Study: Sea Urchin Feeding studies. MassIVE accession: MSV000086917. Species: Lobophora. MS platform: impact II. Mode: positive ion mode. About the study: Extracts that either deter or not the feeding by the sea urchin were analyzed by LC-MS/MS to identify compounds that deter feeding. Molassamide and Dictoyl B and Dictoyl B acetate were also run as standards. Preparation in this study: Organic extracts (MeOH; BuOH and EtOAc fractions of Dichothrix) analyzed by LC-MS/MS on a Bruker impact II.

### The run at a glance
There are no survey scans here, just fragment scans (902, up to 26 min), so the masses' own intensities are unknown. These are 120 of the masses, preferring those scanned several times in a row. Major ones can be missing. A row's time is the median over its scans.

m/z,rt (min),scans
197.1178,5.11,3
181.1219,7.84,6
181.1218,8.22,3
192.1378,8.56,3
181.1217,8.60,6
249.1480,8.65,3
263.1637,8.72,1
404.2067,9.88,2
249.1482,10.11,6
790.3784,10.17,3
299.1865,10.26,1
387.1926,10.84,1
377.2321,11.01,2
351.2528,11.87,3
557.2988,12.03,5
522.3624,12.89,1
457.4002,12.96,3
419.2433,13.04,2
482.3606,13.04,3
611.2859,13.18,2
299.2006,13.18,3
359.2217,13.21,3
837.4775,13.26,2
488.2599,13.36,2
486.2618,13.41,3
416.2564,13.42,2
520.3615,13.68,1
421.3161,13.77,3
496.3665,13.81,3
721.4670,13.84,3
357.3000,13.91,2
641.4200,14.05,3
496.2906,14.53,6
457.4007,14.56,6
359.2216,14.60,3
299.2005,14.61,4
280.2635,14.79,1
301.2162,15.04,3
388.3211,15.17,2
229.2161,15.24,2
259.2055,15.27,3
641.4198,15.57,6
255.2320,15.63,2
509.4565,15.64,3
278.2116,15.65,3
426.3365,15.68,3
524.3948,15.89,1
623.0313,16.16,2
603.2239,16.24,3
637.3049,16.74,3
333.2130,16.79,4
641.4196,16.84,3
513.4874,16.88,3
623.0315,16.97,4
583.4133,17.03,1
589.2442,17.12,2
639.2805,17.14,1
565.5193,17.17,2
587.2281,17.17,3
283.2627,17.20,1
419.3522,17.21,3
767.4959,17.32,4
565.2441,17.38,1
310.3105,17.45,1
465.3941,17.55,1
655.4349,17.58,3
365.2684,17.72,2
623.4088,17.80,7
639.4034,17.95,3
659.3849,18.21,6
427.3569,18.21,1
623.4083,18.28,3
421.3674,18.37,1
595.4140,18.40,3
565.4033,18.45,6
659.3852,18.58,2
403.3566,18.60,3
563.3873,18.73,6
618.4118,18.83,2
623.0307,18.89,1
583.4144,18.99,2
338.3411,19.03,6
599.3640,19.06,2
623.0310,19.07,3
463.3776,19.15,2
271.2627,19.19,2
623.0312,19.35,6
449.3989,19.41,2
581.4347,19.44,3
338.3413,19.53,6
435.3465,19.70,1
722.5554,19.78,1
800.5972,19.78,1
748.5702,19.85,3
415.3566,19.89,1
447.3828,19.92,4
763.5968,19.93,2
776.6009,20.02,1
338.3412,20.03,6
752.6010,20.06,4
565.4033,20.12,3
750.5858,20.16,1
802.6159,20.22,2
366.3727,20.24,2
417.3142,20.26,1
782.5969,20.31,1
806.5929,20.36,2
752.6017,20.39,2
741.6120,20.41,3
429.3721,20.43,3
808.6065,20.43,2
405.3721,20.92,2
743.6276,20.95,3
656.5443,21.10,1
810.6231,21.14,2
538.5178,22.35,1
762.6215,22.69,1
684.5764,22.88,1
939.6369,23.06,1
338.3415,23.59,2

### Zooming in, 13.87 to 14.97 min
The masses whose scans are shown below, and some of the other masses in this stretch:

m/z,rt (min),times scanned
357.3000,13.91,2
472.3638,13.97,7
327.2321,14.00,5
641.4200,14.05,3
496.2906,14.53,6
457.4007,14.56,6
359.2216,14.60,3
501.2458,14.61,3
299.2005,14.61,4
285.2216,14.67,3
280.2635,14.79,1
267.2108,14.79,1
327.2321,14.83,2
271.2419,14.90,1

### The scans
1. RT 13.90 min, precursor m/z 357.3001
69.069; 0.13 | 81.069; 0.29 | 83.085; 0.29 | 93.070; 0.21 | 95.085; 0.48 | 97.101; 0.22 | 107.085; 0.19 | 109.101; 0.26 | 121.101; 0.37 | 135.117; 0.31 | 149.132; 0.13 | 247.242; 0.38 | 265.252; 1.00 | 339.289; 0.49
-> C21H40O4, seen as [M+H]+: MG 18:1.
Peak formulas, by exact mass: 81.069: C6H9+ | 83.085: C6H11+ | 93.070: C7H9+ | 95.085: C7H11+ | 97.101: C7H13+ | 107.085: C8H11+ | 109.101: C8H13+ | 121.101: C9H13+ | 135.117: C10H15+ | 149.132: C11H17+ | 247.242: C18H31+ | 265.252: C18H33O+ (C3H8O3 lost) | 339.289: C21H39O3+ (H2O lost)

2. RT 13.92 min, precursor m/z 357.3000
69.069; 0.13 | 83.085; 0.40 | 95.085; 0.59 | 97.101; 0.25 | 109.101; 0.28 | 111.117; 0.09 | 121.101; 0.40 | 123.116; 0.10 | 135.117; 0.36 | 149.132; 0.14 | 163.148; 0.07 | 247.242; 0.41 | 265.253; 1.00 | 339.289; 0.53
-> C21H40O4, seen as [M+H]+: MG 18:1. Compound class: monoacylglycerol.
Peak formulas, by exact mass: 83.085: C6H11+ | 95.085: C7H11+ | 97.101: C7H13+ | 109.101: C8H13+ | 111.117: C8H15+ | 121.101: C9H13+ | 123.116: C9H15+ | 135.117: C10H15+ | 149.132: C11H17+ | 163.148: C12H19+ | 247.242: C18H31+ | 265.253: C18H33O+ (C3H8O3 lost) | 339.289: C21H39O3+ (H2O lost)

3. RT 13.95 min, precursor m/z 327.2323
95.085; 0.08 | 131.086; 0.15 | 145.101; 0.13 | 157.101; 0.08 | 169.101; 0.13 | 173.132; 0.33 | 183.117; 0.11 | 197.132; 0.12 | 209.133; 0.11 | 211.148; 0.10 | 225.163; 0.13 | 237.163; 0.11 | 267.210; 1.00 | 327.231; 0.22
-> Ion formula C22H31O2+; adduct and structure open.
Peak formulas, by exact mass: 95.085: C7H11+ | 131.086: C10H11+ | 145.101: C11H13+ | 157.101: C12H13+ | 169.101: C13H13+ | 173.132: C13H17+ | 183.117: C14H15+ | 197.132: C15H17+ | 209.133: C16H17+ | 211.148: C16H19+ | 225.163: C17H21+ | 237.163: C18H21+ (C4H10O2 lost) | 267.210: C20H27+ (C2H4O2 lost) | 327.231: C22H31O2+ (precursor)

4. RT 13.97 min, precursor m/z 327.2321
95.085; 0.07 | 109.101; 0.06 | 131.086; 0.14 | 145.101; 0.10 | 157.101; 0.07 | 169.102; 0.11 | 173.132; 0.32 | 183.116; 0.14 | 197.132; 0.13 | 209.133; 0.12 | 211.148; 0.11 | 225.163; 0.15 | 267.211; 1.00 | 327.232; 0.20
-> Ion formula C22H31O2+; adduct and structure open.
Peak formulas, by exact mass: 95.085: C7H11+ | 109.101: C8H13+ | 131.086: C10H11+ | 145.101: C11H13+ | 157.101: C12H13+ | 169.102: C13H13+ | 173.132: C13H17+ | 183.116: C14H15+ | 197.132: C15H17+ | 209.133: C16H17+ | 211.148: C16H19+ | 225.163: C17H21+ | 267.211: C20H27+ (C2H4O2 lost) | 327.232: C22H31O2+ (precursor)

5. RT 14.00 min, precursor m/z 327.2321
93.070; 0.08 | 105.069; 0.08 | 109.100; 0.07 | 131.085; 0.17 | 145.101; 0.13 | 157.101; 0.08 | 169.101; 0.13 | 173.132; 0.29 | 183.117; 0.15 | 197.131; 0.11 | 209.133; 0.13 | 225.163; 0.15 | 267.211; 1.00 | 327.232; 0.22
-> Ion formula C22H31O2+; adduct and structure open.
Peak formulas, by exact mass: 93.070: C7H9+ | 105.069: C8H9+ | 109.100: C8H13+ | 131.085: C10H11+ | 145.101: C11H13+ | 157.101: C12H13+ | 169.101: C13H13+ | 173.132: C13H17+ | 183.117: C14H15+ | 197.131: C15H17+ | 209.133: C16H17+ | 225.163: C17H21+ | 267.211: C20H27+ (C2H4O2 lost) | 327.232: C22H31O2+ (precursor)

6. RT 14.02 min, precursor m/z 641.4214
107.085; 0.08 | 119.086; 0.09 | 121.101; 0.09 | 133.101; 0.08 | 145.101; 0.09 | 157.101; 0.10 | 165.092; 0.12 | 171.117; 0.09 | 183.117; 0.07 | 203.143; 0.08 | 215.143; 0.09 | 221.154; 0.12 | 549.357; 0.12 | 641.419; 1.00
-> Ion formula C42H57O5+; adduct and structure open.
Peak formulas, by exact mass: 107.085: C8H11+ | 119.086: C9H11+ | 121.101: C9H13+ | 133.101: C10H13+ | 145.101: C11H13+ | 157.101: C12H13+ | 165.092: C10H13O2+ | 171.117: C13H15+ | 183.117: C14H15+ | 203.143: C14H19O+ | 215.143: C15H19O+ | 221.154: C14H21O2+ | 549.357: C35H49O5+ (C7H8 lost) | 641.419: C42H57O5+ (precursor)
Structure candidates for C42H58O6 [M+H-H2O]+, most likely first: Fucoxanthin, CC(=O)OC1CC(C)(C)C(=C=CC(C)=CC=CC(C)=CC=CC=C(C)C=CC=C(C)C(=O)CC23OC2(C)CC(O)CC3(C)C)C(C)(O)C1: 0.23 | none of these: 0.77

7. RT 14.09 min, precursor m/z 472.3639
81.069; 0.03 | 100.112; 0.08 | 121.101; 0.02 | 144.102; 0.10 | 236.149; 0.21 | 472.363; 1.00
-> Lipid: LDGTS 16:1 (C26H49NO6, [M+H]+).
Peak formulas, by exact mass: 81.069: C6H9+ | 100.112: C6H14N+ | 121.101: C9H13+ | 144.102: C7H14NO2+ | 236.149: C10H22NO5+ | 472.363: C26H50NO6+ (precursor)

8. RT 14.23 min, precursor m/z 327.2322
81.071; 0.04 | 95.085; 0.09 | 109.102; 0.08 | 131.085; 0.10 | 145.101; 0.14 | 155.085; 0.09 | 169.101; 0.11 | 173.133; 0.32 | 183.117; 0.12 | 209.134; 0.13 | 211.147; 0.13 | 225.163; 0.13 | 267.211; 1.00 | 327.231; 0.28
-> Ion formula C22H31O2+; adduct and structure open.
Peak formulas, by exact mass: 95.085: C7H11+ | 109.102: C8H13+ | 131.085: C10H11+ | 145.101: C11H13+ | 155.085: C12H11+ | 169.101: C13H13+ | 173.133: C13H17+ | 183.117: C14H15+ | 211.147: C16H19+ | 225.163: C17H21+ | 267.211: C20H27+ (C2H4O2 lost) | 327.231: C22H31O2+ (precursor)

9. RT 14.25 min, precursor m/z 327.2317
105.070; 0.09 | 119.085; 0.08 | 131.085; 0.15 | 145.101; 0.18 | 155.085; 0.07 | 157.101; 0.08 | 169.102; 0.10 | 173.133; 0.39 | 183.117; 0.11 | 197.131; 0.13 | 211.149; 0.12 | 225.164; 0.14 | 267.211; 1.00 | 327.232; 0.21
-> Ion formula C22H31O2+; adduct and structure open.
Peak formulas, by exact mass: 105.070: C8H9+ | 119.085: C9H11+ | 131.085: C10H11+ | 145.101: C11H13+ | 155.085: C12H11+ | 157.101: C12H13+ | 169.102: C13H13+ | 173.133: C13H17+ | 183.117: C14H15+ | 197.131: C15H17+ | 225.164: C17H21+ | 267.211: C20H27+ (C2H4O2 lost) | 327.232: C22H31O2+ (precursor)

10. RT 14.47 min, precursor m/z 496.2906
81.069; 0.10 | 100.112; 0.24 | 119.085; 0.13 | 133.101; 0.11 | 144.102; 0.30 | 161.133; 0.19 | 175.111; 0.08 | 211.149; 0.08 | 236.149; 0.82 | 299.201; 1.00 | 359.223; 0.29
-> Ion formula C26H42NO8+; adduct and structure open.
Peak formulas, by exact mass: 81.069: C6H9+ | 119.085: C9H11+ | 133.101: C10H13+ | 161.133: C12H17+ | 175.111: C12H15O+ | 211.149: C16H19+ | 236.149: C10H22NO5+ | 299.201: C20H27O2+ | 359.223: C25H29NO+•

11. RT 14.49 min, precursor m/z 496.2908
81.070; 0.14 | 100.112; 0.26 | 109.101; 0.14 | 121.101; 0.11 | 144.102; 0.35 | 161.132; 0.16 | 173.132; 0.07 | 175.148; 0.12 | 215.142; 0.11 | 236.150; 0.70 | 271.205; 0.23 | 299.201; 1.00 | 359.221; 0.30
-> Ion formula C26H42NO8+; adduct and structure open.
Peak formulas, by exact mass: 81.070: C6H9+ | 109.101: C8H13+ | 121.101: C9H13+ | 161.132: C12H17+ | 173.132: C13H17+ | 175.148: C13H19+ | 215.142: C15H19O+ | 271.205: C19H27O+ | 299.201: C20H27O2+ | 359.221: C22H31O4+

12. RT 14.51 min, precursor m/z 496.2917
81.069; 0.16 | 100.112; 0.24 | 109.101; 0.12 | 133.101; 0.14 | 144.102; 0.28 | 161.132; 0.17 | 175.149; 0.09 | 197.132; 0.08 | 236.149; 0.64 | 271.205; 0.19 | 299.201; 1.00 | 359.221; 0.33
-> Ion formula C26H42NO8+; adduct and structure open.
Peak formulas, by exact mass: 81.069: C6H9+ | 109.101: C8H13+ | 133.101: C10H13+ | 161.132: C12H17+ | 197.132: C15H17+ | 236.149: C10H22NO5+ | 271.205: C19H27O+ | 299.201: C20H27O2+ | 359.221: C22H31O4+

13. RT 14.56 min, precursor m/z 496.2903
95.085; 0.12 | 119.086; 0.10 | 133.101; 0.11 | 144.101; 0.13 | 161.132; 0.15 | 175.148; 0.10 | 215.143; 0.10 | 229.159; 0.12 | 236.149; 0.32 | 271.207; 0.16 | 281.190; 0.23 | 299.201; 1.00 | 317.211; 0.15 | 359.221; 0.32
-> Ion formula C26H42NO8+; adduct and structure open.
Peak formulas, by exact mass: 95.085: C7H11+ | 119.086: C9H11+ | 133.101: C10H13+ | 161.132: C12H17+ | 175.148: C13H19+ | 215.143: C15H19O+ | 229.159: C16H21O+ | 236.149: C10H22NO5+ | 299.201: C20H27O2+ | 317.211: C20H29O3+ | 359.221: C22H31O4+

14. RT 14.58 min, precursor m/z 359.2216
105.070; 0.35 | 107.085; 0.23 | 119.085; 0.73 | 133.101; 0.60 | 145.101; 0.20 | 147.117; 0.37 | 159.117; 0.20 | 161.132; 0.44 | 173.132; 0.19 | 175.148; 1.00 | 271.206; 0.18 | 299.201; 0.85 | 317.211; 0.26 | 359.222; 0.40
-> Level 3: related to the [M+H-H2O]+ ion of 5-(4-acetyloxy-3-hydroxy-2,5,5,8a-tetramethyl-3,4,4a,6,7,8-hexahydronaphthalen-1-yl)-3-methylpentanoic acid, CC(=O)OC1C(O)C(C)=C(CCC(C)CC(=O)O)C2(C)CCCC(C)(C)C12, with -H4 (-4.0313 Da). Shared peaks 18, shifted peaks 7. Ion formula C22H31O4+. The scaffold is a hypothesis.
Peak formulas, by exact mass: 105.070: C8H9+ | 107.085: C8H11+ | 119.085: C9H11+ | 133.101: C10H13+ | 145.101: C11H13+ | 147.117: C11H15+ | 159.117: C12H15+ | 161.132: C12H17+ | 173.132: C13H17+ | 175.148: C13H19+ | 299.201: C20H27O2+ (C2H4O2 lost) | 317.211: C20H29O3+ (C2H2O lost) | 359.222: C22H31O4+ (precursor)

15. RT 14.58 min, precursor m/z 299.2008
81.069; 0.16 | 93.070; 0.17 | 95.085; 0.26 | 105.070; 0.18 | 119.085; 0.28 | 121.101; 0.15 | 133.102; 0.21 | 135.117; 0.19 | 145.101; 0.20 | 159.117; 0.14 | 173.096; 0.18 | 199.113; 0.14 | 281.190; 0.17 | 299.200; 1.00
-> Ion formula C20H27O2+; adduct and structure open.
Peak formulas, by exact mass: 81.069: C6H9+ | 93.070: C7H9+ | 95.085: C7H11+ | 105.070: C8H9+ | 119.085: C9H11+ | 121.101: C9H13+ | 133.102: C10H13+ | 135.117: C10H15+ | 145.101: C11H13+ | 159.117: C12H15+ | 173.096: C12H13O+ | 281.190: C20H25O+ (H2O lost) | 299.200: C20H27O2+ (precursor)

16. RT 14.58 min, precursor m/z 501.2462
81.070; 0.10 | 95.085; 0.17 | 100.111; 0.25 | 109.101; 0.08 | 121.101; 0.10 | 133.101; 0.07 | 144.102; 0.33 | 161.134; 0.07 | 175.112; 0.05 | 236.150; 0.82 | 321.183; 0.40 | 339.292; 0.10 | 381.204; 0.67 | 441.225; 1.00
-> Ion C26H38NaO8+, likely [M+Na]+ of C26H38O8; structure open. Likely class: Prenol lipids.
Peak formulas, by exact mass: 81.070: C6H9+ | 95.085: C7H11+ | 109.101: C8H13+ | 121.101: C9H13+ | 133.101: C10H13+ | 175.112: C12H15O+ | 321.183: C20H26NaO2+ | 441.225: C24H34NaO6+ (C2H4O2 lost)

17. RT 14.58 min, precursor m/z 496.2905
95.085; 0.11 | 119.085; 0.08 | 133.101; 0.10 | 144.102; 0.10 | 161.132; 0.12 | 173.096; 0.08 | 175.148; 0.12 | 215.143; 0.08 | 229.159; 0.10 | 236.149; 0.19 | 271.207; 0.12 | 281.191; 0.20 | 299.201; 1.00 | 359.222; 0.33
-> Elutes with scan 16, and the two masses fit one molecule, C26H38O8, as [M+Na]+ there and [M+NH4]+ here. That would make the ion C26H42NO8+.
Peak formulas, by exact mass: 95.085: C7H11+ | 119.085: C9H11+ | 133.101: C10H13+ | 161.132: C12H17+ | 173.096: C12H13O+ | 175.148: C13H19+ | 215.143: C15H19O+ | 229.159: C16H21O+ | 236.149: C10H22NO5+ | 299.201: C20H27O2+ | 359.222: C22H31O4+

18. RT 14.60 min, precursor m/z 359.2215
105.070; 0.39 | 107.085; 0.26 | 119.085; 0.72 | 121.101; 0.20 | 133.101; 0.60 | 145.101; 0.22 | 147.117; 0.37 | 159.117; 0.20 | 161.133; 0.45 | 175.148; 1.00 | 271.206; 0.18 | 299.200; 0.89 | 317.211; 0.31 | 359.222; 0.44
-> Level 3: related to the [M+H-H2O]+ ion of 5-(4-acetyloxy-3-hydroxy-2,5,5,8a-tetramethyl-3,4,4a,6,7,8-hexahydronaphthalen-1-yl)-3-methylpentanoic acid, CC(=O)OC1C(O)C(C)=C(CCC(C)CC(=O)O)C2(C)CCCC(C)(C)C12, with -H4 (-4.0313 Da). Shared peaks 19, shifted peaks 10. That gives C22H31O4+. Treat the relationship as a lead only.
Peak formulas, by exact mass: 105.070: C8H9+ | 107.085: C8H11+ | 119.085: C9H11+ | 121.101: C9H13+ | 133.101: C10H13+ | 145.101: C11H13+ | 147.117: C11H15+ | 159.117: C12H15+ | 161.133: C12H17+ | 175.148: C13H19+ | 299.200: C20H27O2+ (C2H4O2 lost) | 317.211: C20H29O3+ (C2H2O lost) | 359.222: C22H31O4+ (precursor)

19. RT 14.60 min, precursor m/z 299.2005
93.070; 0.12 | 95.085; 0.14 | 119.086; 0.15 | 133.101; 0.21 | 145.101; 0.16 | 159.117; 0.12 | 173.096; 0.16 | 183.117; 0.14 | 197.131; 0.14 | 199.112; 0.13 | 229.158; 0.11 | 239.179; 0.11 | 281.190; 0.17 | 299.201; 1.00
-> Ion formula C20H27O2+; adduct and structure open.
Peak formulas, by exact mass: 93.070: C7H9+ | 95.085: C7H11+ | 119.086: C9H11+ | 133.101: C10H13+ | 145.101: C11H13+ | 159.117: C12H15+ | 173.096: C12H13O+ | 183.117: C14H15+ | 197.131: C15H17+ | 199.112: C14H15O+ | 229.158: C16H21O+ (C4H6O lost) | 239.179: C18H23+ (C2H4O2 lost) | 281.190: C20H25O+ (H2O lost) | 299.201: C20H27O2+ (precursor)

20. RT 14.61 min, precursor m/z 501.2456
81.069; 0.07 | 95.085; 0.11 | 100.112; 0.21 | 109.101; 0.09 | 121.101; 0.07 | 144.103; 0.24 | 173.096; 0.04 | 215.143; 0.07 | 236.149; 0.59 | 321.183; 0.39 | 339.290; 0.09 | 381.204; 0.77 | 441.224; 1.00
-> Ion C26H38NaO8+, likely [M+Na]+ of C26H38O8; structure open. Likely class: Prenol lipids.
Peak formulas, by exact mass: 81.069: C6H9+ | 95.085: C7H11+ | 109.101: C8H13+ | 121.101: C9H13+ | 173.096: C12H13O+ | 215.143: C15H19O+ | 321.183: C20H26NaO2+ | 381.204: C22H30NaO4+ | 441.224: C24H34NaO6+ (C2H4O2 lost)

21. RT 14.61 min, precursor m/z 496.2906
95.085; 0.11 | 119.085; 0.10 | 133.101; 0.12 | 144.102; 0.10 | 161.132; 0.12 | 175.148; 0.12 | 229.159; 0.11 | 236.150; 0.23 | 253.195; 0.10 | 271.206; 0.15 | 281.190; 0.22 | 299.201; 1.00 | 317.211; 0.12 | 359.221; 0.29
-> Elutes with scan 16, and the two masses fit one molecule, C26H38O8, as [M+Na]+ there and [M+NH4]+ here. So this ion is probably C26H42NO8+.
Peak formulas, by exact mass: 95.085: C7H11+ | 119.085: C9H11+ | 133.101: C10H13+ | 161.132: C12H17+ | 175.148: C13H19+ | 229.159: C16H21O+ | 236.150: C10H22NO5+ | 253.195: C19H25+ | 271.206: C19H27O+ | 299.201: C20H27O2+ | 317.211: C20H29O3+ | 359.221: C22H31O4+

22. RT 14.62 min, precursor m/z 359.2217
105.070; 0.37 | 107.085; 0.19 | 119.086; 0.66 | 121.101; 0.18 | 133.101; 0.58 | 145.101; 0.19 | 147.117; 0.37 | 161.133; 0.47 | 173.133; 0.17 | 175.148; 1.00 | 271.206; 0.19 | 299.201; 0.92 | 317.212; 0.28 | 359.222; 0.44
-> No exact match. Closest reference: 5-(4-acetyloxy-3-hydroxy-2,5,5,8a-tetramethyl-3,4,4a,6,7,8-hexahydronaphthalen-1-yl)-3-methylpentanoic acid, CC(=O)OC1C(O)C(C)=C(CCC(C)CC(=O)O)C2(C)CCCC(C)(C)C12 ([M+H-H2O]+ 363.2530), shifted by -4.0313 (-H4). (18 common, 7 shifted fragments) Ion formula C22H31O4+. Treat the relationship as a lead only.
Peak formulas, by exact mass: 105.070: C8H9+ | 107.085: C8H11+ | 119.086: C9H11+ | 121.101: C9H13+ | 133.101: C10H13+ | 145.101: C11H13+ | 147.117: C11H15+ | 161.133: C12H17+ | 173.133: C13H17+ | 175.148: C13H19+ | 299.201: C20H27O2+ (C2H4O2 lost) | 317.212: C20H29O3+ (C2H2O lost) | 359.222: C22H31O4+ (precursor)

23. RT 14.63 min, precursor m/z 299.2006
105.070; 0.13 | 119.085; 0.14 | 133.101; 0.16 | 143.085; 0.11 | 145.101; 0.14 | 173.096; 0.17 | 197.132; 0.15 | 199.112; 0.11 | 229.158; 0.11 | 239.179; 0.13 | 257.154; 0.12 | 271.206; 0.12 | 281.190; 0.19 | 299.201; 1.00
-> Ion formula C20H27O2+; adduct and structure open.
Peak formulas, by exact mass: 105.070: C8H9+ | 119.085: C9H11+ | 133.101: C10H13+ | 143.085: C11H11+ | 145.101: C11H13+ | 173.096: C12H13O+ | 197.132: C15H17+ | 199.112: C14H15O+ | 229.158: C16H21O+ (C4H6O lost) | 239.179: C18H23+ (C2H4O2 lost) | 257.154: C17H21O2+ (C3H6 lost) | 271.206: C19H27O+ (CO lost) | 281.190: C20H25O+ (H2O lost) | 299.201: C20H27O2+ (precursor)

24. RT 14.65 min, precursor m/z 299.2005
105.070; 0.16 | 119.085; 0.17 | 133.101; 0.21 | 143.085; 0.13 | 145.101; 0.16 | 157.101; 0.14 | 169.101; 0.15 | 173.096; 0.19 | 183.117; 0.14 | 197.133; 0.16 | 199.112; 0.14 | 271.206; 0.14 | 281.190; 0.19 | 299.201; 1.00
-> Ion formula C20H27O2+; adduct and structure open.
Peak formulas, by exact mass: 105.070: C8H9+ | 119.085: C9H11+ | 133.101: C10H13+ | 143.085: C11H11+ | 145.101: C11H13+ | 157.101: C12H13+ | 169.101: C13H13+ | 173.096: C12H13O+ | 183.117: C14H15+ | 197.133: C15H17+ | 199.112: C14H15O+ | 271.206: C19H27O+ (CO lost) | 281.190: C20H25O+ (H2O lost) | 299.201: C20H27O2+ (precursor)

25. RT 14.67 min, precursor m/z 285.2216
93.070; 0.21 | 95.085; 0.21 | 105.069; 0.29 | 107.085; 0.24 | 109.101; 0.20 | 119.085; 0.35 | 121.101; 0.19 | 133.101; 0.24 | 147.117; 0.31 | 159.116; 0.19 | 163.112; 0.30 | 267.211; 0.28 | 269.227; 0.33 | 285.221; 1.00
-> Ion formula C20H29O+; adduct and structure open.
Peak formulas, by exact mass: 93.070: C7H9+ | 95.085: C7H11+ | 105.069: C8H9+ | 107.085: C8H11+ | 109.101: C8H13+ | 119.085: C9H11+ | 121.101: C9H13+ | 133.101: C10H13+ | 147.117: C11H15+ | 159.116: C12H15+ | 163.112: C11H15O+ | 267.211: C20H27+ (H2O lost) | 285.221: C20H29O+ (precursor)

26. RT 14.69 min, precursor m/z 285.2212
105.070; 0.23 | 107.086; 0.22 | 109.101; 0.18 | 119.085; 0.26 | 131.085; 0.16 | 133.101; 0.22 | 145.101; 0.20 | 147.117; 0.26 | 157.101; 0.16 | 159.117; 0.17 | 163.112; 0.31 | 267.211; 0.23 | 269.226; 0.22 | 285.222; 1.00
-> Ion formula C20H29O+; adduct and structure open.
Peak formulas, by exact mass: 105.070: C8H9+ | 107.086: C8H11+ | 109.101: C8H13+ | 119.085: C9H11+ | 131.085: C10H11+ | 133.101: C10H13+ | 145.101: C11H13+ | 147.117: C11H15+ | 157.101: C12H13+ | 159.117: C12H15+ | 163.112: C11H15O+ | 267.211: C20H27+ (H2O lost) | 285.222: C20H29O+ (precursor)

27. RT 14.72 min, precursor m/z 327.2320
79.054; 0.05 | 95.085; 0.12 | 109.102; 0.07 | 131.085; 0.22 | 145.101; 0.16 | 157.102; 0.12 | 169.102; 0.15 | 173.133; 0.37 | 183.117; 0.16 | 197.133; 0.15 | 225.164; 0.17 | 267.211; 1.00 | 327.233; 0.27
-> Ion formula C22H31O2+; adduct and structure open.
Peak formulas, by exact mass: 79.054: C6H7+ | 95.085: C7H11+ | 109.102: C8H13+ | 131.085: C10H11+ | 145.101: C11H13+ | 173.133: C13H17+ | 183.117: C14H15+ | 197.133: C15H17+ | 225.164: C17H21+ | 267.211: C20H27+ (C2H4O2 lost) | 327.233: C22H31O2+ (precursor)

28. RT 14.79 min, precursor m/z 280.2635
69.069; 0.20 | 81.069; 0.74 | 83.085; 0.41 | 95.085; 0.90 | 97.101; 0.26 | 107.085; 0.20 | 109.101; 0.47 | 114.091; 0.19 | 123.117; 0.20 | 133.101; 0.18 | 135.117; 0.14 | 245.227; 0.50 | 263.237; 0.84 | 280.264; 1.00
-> Probably FA 18:2 amide, C18H33NO, as [M+H]+.
Peak formulas, by exact mass: 69.069: C5H9+ | 81.069: C6H9+ | 83.085: C6H11+ | 95.085: C7H11+ | 97.101: C7H13+ | 107.085: C8H11+ | 109.101: C8H13+ | 114.091: C6H12NO+ | 123.117: C9H15+ | 133.101: C10H13+ | 135.117: C10H15+ | 245.227: C18H29+ (H2O + NH3 lost) | 263.237: C18H31O+ (NH3 lost) | 280.264: C18H34NO+ (precursor)

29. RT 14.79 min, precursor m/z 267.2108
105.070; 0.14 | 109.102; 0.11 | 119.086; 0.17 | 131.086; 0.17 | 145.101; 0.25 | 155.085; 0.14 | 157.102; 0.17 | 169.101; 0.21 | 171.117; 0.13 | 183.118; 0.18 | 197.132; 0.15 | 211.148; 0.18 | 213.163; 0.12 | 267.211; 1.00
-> Ion formula C20H27+; adduct and structure open.
Peak formulas, by exact mass: 105.070: C8H9+ | 109.102: C8H13+ | 119.086: C9H11+ | 131.086: C10H11+ | 145.101: C11H13+ | 155.085: C12H11+ | 157.102: C12H13+ | 169.101: C13H13+ (C7H14 lost) | 171.117: C13H15+ (C7H12 lost) | 183.118: C14H15+ (C6H12 lost) | 197.132: C15H17+ (C5H10 lost) | 211.148: C16H19+ (C4H8 lost) | 213.163: C16H21+ (C4H6 lost) | 267.211: C20H27+ (precursor)

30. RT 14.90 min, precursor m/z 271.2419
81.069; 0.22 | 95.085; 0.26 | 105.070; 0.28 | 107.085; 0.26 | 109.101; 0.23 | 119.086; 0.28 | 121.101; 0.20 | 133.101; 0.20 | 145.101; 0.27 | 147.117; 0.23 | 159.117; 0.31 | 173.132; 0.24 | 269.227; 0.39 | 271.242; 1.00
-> Ion formula C20H31+; adduct and structure open.
Peak formulas, by exact mass: 81.069: C6H9+ | 95.085: C7H11+ | 105.070: C8H9+ | 107.085: C8H11+ | 109.101: C8H13+ | 119.086: C9H11+ | 121.101: C9H13+ | 133.101: C10H13+ | 145.101: C11H13+ | 147.117: C11H15+ | 159.117: C12H15+ | 173.132: C13H17+ (C7H14 lost) | 271.242: C20H31+ (precursor)

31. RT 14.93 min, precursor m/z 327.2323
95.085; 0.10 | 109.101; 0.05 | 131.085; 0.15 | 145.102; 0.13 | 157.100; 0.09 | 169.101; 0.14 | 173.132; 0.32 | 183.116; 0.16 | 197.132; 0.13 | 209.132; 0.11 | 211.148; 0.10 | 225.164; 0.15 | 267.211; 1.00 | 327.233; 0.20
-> Ion formula C22H31O2+; adduct and structure open.
Peak formulas, by exact mass: 95.085: C7H11+ | 109.101: C8H13+ | 131.085: C10H11+ | 145.102: C11H13+ | 157.100: C12H13+ | 169.101: C13H13+ | 173.132: C13H17+ | 183.116: C14H15+ | 197.132: C15H17+ | 209.132: C16H17+ | 211.148: C16H19+ | 225.164: C17H21+ | 267.211: C20H27+ (C2H4O2 lost) | 327.233: C22H31O2+ (precursor)

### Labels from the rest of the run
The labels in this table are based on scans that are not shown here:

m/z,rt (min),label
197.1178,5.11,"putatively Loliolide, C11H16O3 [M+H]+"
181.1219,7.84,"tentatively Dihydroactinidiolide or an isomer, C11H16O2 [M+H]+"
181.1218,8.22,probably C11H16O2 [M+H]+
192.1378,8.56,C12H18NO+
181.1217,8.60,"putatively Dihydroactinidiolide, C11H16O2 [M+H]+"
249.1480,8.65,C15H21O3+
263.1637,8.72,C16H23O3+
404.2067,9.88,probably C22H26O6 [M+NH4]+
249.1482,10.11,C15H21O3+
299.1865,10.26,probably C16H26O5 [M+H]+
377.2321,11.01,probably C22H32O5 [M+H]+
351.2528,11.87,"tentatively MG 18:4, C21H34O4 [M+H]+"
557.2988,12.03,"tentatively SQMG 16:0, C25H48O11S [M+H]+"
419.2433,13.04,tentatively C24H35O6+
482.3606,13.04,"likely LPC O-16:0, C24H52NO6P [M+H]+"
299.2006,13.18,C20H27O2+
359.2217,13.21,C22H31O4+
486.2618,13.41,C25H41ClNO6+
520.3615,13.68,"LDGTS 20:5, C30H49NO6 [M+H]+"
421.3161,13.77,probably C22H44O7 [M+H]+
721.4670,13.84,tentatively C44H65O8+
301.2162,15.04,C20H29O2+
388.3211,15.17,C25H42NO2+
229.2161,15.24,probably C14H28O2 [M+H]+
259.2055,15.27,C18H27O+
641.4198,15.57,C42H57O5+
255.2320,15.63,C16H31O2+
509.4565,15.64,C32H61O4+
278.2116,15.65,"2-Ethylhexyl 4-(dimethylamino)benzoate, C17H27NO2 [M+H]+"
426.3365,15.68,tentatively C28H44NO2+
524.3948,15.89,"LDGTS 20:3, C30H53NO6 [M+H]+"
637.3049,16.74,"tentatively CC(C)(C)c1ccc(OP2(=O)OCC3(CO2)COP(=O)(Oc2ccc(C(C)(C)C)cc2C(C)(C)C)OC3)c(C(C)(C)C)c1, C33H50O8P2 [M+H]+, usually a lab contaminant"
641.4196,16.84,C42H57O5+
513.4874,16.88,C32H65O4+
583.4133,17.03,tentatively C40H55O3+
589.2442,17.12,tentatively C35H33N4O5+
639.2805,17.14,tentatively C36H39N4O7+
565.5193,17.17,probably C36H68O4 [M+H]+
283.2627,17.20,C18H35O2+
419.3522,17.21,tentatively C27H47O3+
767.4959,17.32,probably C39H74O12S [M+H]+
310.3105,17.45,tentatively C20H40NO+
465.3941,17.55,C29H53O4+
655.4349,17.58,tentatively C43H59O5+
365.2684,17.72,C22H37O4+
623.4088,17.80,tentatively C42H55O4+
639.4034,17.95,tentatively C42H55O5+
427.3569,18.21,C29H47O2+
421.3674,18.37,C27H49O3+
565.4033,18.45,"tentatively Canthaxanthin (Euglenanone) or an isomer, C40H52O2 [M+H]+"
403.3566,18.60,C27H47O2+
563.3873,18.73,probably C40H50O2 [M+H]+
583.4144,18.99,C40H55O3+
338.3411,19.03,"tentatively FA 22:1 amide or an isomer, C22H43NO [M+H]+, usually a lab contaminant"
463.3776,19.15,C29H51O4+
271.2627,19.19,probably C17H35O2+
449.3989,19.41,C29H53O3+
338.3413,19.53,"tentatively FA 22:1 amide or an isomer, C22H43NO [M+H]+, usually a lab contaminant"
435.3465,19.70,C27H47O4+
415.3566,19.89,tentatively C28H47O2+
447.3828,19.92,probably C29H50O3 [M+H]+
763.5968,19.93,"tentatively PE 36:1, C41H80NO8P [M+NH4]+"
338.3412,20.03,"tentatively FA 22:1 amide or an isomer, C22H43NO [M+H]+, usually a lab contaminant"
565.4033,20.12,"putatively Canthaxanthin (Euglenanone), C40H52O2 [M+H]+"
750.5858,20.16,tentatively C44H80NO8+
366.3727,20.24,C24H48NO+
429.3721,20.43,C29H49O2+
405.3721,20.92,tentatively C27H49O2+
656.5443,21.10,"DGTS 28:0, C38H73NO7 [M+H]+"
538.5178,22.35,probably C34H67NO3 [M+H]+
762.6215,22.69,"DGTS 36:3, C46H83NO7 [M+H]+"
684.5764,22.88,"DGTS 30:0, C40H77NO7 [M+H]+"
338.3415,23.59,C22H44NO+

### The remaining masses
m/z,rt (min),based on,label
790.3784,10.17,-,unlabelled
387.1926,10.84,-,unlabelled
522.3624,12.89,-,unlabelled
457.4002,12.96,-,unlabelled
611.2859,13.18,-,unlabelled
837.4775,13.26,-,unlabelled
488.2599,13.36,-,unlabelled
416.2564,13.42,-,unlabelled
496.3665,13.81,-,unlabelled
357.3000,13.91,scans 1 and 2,"putatively MG 18:1, C21H40O4 [M+H]+"
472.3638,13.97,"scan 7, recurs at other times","LDGTS 16:1, C26H49NO6 [M+H]+ (perhaps background, or a peak's tail)"
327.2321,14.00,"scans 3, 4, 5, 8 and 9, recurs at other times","C22H31O2+ (perhaps background, or a peak's tail)"
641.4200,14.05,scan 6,C42H57O5+
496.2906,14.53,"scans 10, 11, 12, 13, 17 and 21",probably C26H38O8 [M+NH4]+
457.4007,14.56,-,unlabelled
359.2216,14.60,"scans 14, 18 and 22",C22H31O4+
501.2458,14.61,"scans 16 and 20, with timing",probably [M+Na]+ of the molecule that gives 496.2906 (C26H38O8)
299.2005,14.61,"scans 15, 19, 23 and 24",C20H27O2+
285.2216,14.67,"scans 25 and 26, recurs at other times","C20H29O+ (perhaps background, or a peak's tail)"
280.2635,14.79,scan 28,"likely FA 18:2 amide, C18H33NO [M+H]+"
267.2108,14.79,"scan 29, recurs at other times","C20H27+ (perhaps background, or a peak's tail)"
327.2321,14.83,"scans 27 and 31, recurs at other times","C22H31O2+ (perhaps background, or a peak's tail)"
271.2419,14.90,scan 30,C20H31+
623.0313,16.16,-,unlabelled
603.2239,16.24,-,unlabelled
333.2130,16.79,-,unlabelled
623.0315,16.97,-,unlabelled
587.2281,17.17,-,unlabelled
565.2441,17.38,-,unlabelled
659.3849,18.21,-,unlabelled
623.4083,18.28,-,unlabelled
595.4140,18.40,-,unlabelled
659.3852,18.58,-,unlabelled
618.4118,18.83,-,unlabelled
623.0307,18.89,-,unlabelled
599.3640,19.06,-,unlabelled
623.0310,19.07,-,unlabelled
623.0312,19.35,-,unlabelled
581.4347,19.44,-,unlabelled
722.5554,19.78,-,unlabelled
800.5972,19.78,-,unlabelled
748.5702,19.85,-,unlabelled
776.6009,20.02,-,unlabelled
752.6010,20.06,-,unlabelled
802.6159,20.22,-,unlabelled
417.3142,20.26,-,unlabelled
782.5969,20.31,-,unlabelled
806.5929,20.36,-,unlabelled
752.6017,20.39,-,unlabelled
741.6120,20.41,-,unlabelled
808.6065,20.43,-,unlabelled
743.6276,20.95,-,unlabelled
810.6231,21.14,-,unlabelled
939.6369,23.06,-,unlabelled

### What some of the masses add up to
- At 14.53 min, 2 masses probably come from one molecule, C26H38O8: 496.2906 [M+NH4]+ and 501.2458 [M+Na]+.